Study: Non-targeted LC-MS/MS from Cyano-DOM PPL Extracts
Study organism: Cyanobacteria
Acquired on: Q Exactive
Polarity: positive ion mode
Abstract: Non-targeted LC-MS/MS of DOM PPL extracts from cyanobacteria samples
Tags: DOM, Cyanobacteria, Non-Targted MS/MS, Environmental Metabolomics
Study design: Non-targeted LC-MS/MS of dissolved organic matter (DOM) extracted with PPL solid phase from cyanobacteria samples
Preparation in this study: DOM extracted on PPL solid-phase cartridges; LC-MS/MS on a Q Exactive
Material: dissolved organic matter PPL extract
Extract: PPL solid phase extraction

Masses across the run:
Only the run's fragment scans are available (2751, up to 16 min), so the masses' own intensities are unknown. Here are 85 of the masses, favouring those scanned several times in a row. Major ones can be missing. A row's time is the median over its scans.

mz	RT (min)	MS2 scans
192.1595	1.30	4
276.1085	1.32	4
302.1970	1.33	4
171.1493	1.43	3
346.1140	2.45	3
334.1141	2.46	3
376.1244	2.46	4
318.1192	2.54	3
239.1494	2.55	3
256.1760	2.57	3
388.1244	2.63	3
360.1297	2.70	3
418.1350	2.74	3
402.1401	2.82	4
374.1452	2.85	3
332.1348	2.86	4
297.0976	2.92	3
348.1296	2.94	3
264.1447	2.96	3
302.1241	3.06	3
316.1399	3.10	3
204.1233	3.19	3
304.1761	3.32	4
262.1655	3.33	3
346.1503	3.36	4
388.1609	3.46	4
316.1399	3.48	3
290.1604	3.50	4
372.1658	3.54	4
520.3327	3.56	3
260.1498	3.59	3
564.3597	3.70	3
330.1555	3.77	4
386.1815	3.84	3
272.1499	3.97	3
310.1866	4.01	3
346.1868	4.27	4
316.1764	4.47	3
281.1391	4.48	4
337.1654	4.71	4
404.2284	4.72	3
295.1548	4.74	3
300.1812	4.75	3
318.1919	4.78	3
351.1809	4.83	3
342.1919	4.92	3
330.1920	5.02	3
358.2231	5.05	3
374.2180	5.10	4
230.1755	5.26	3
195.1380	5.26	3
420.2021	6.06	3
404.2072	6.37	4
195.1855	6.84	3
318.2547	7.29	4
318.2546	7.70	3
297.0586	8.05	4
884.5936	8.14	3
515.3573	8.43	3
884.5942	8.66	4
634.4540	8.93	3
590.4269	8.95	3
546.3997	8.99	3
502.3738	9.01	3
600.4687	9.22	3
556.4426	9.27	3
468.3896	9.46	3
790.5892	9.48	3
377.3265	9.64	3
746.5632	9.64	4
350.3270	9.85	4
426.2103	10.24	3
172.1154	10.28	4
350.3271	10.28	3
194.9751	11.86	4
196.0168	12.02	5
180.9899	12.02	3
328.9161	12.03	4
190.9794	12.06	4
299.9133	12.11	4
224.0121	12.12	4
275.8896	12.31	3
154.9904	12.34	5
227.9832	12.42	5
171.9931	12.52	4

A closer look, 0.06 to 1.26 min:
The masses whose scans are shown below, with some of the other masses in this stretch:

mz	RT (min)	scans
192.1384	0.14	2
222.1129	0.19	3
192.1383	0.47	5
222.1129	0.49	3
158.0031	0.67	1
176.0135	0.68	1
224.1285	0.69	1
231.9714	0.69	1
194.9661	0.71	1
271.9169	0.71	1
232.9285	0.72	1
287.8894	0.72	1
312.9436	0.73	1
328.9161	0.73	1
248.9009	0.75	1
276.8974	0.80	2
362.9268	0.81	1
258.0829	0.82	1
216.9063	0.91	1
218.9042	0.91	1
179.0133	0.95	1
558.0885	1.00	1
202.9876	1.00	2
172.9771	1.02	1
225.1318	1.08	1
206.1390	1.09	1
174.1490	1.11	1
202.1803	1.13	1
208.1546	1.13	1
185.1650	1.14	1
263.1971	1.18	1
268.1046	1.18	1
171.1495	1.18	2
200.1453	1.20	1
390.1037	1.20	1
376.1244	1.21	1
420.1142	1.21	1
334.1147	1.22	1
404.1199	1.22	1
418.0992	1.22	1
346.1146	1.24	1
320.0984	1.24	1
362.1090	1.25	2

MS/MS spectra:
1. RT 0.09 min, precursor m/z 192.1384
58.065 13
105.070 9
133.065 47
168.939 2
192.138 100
Composition C12H18NO+; not identified further.

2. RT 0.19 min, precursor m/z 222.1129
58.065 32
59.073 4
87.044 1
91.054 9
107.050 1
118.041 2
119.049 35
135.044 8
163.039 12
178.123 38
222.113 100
Composition C12H16NO3+; not identified further.
Candidates for C12H16NO3 [M]+, with the chance of each: C[N+](C)(C)CC(=O)c1ccc(C(=O)O)cc1 (in silico) (0.09); C[N+](C)(C)C(C(=O)O)C(=O)c1ccccc1 (in silico) (0.07); not listed (0.84)

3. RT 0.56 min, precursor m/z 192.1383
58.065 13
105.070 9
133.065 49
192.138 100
Composition C12H18NO+; not identified further.

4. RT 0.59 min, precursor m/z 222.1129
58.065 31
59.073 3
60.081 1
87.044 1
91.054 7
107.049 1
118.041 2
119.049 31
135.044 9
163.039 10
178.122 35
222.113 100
Composition C12H16NO3+; not identified further.
Candidates for C12H16NO3 [M]+, with the chance of each: C[N+](C)(C)CC(=O)c1ccc(C(=O)O)cc1 (in silico) (0.09); C[N+](C)(C)C(C(=O)O)C(=O)c1ccccc1 (in silico) (0.07); not listed (0.84)

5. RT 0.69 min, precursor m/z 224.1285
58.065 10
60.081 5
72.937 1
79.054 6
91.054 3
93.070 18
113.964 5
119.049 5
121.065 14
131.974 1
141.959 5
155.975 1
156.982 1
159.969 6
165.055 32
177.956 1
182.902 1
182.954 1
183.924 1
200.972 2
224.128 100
Composition C12H18NO3+; not identified further.

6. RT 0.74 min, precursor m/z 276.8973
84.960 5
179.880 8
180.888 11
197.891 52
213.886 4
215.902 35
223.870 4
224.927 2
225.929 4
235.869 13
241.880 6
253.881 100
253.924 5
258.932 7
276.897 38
Likely inorganic or metal-containing ion.

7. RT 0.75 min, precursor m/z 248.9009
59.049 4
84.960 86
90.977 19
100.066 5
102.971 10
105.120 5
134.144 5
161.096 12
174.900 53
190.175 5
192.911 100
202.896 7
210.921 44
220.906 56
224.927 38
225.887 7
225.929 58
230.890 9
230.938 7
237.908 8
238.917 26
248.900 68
Likely inorganic or metal-containing ion.

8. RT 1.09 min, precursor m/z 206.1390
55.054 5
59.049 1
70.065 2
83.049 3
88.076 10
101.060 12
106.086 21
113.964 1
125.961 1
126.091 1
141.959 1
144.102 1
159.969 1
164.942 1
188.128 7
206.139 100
Likely formula C9H19NO4 ([M+H]+, ion C9H20NO4+).
Candidates for C9H19NO4 [M+H]+, with the chance of each: 4-[bis(2-hydroxyethyl)amino]pentanoic acid, CC(CCC(=O)O)N(CCO)CCO (0.18); 5-[bis(2-hydroxyethyl)amino]pentanoic acid, O=C(O)CCCCN(CCO)CCO (0.09); not listed (0.73)

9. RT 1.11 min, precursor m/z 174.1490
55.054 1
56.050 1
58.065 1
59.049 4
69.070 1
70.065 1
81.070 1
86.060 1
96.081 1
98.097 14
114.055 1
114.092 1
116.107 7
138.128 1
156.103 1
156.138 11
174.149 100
Composition C9H20NO2+; not identified further.

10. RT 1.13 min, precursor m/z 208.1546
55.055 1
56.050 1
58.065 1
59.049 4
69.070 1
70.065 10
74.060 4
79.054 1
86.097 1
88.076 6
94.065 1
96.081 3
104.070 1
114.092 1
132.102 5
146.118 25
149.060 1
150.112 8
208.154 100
Composition C9H22NO4+; not identified further.
Candidates for C9H22NO4 [M]+, with the chance of each: tris(2-hydroxyethyl)-(2-hydroxypropyl)azanium, CC(O)C[N+](CCO)(CCO)CCO (0.19); not listed (0.81)

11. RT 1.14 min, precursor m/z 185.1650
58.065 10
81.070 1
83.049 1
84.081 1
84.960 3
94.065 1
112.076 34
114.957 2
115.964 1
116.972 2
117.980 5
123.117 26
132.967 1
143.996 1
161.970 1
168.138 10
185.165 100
Composition C10H21N2O+; not identified further.

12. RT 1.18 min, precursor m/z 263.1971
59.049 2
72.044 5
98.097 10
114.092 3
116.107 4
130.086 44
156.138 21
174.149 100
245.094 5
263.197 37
Likely formula C12H26N2O4 ([M+H]+, ion C12H27N2O4+).

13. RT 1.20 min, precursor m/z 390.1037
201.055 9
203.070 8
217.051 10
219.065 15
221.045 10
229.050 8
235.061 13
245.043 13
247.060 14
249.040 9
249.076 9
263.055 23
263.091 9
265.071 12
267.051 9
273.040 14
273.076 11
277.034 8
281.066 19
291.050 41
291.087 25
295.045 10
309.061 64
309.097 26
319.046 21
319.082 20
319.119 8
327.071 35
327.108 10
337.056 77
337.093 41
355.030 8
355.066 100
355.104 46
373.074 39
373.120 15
Likely formula C15H16O11 ([M+NH4]+, ion C15H20NO11+).

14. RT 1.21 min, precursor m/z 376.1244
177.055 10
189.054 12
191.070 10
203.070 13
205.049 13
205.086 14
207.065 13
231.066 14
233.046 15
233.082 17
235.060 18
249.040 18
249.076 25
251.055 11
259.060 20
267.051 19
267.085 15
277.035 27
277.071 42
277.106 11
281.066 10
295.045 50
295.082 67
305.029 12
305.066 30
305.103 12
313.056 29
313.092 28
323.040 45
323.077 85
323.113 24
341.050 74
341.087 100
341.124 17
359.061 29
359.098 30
Likely formula C15H18O10 ([M+NH4]+, ion C15H22NO10+).

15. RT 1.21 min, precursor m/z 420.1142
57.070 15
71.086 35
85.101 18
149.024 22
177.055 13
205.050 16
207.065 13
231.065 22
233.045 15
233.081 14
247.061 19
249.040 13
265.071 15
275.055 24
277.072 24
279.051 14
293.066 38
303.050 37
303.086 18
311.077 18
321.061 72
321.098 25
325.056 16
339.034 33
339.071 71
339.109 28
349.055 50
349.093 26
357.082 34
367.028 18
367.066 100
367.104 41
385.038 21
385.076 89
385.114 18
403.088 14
Likely formula C16H18O12 ([M+NH4]+, ion C16H22NO12+).

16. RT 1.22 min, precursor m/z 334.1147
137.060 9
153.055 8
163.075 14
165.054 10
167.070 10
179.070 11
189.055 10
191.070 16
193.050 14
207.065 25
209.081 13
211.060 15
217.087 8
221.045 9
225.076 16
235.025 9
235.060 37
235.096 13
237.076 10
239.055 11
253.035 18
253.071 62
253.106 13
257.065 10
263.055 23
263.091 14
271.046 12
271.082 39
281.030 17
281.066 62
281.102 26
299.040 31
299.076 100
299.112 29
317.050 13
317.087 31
Likely formula C13H16O9 ([M+NH4]+, ion C13H20NO9+).

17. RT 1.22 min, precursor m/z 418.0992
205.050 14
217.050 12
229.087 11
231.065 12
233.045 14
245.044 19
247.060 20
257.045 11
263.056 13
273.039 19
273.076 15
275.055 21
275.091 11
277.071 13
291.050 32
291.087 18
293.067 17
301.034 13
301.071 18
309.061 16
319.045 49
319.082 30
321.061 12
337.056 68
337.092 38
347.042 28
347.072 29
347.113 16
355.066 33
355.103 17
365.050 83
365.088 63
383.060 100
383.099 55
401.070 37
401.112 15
Likely formula C16H16O12 ([M+NH4]+, ion C16H20NO12+).

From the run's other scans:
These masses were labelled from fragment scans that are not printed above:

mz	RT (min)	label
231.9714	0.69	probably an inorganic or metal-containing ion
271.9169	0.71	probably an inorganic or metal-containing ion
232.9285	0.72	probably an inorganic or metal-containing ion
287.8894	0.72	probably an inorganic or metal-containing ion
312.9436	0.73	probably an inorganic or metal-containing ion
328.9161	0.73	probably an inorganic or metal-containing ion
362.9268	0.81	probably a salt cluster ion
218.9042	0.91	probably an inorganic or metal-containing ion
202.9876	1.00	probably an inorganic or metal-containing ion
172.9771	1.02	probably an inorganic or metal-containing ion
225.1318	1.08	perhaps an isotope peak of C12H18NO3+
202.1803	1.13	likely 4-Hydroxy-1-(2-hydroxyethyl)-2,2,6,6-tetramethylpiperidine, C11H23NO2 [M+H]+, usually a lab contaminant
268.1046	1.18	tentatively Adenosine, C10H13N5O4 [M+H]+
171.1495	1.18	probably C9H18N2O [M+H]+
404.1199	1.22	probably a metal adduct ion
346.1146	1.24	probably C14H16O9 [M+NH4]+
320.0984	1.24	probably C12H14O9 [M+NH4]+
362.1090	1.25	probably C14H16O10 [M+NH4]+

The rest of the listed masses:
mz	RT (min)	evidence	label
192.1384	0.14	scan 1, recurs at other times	C12H18NO+ (perhaps background, or a peak's tail)
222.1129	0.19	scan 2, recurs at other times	C12H16NO3+ (perhaps background, or a peak's tail)
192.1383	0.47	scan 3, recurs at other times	C12H18NO+ (perhaps background, or a peak's tail)
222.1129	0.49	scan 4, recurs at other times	C12H16NO3+ (perhaps background, or a peak's tail)
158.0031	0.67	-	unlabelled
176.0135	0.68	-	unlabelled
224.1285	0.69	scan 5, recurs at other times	C12H18NO3+ (perhaps background, or a peak's tail)
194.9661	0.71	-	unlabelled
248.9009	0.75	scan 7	probably an inorganic or metal-containing ion
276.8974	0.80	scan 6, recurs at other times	probably an inorganic or metal-containing ion (perhaps background, or a peak's tail)
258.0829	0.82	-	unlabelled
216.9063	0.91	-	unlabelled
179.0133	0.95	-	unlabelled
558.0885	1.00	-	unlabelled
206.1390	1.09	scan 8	probably C9H19NO4 [M+H]+
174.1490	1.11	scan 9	C9H20NO2+
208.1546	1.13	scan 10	C9H22NO4+
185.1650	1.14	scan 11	C10H21N2O+
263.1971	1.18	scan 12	probably C12H26N2O4 [M+H]+
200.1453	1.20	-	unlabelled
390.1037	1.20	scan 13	probably C15H16O11 [M+NH4]+
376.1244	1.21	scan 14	probably C15H18O10 [M+NH4]+
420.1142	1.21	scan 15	probably C16H18O12 [M+NH4]+
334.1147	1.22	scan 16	probably C13H16O9 [M+NH4]+
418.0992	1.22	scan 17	probably C16H16O12 [M+NH4]+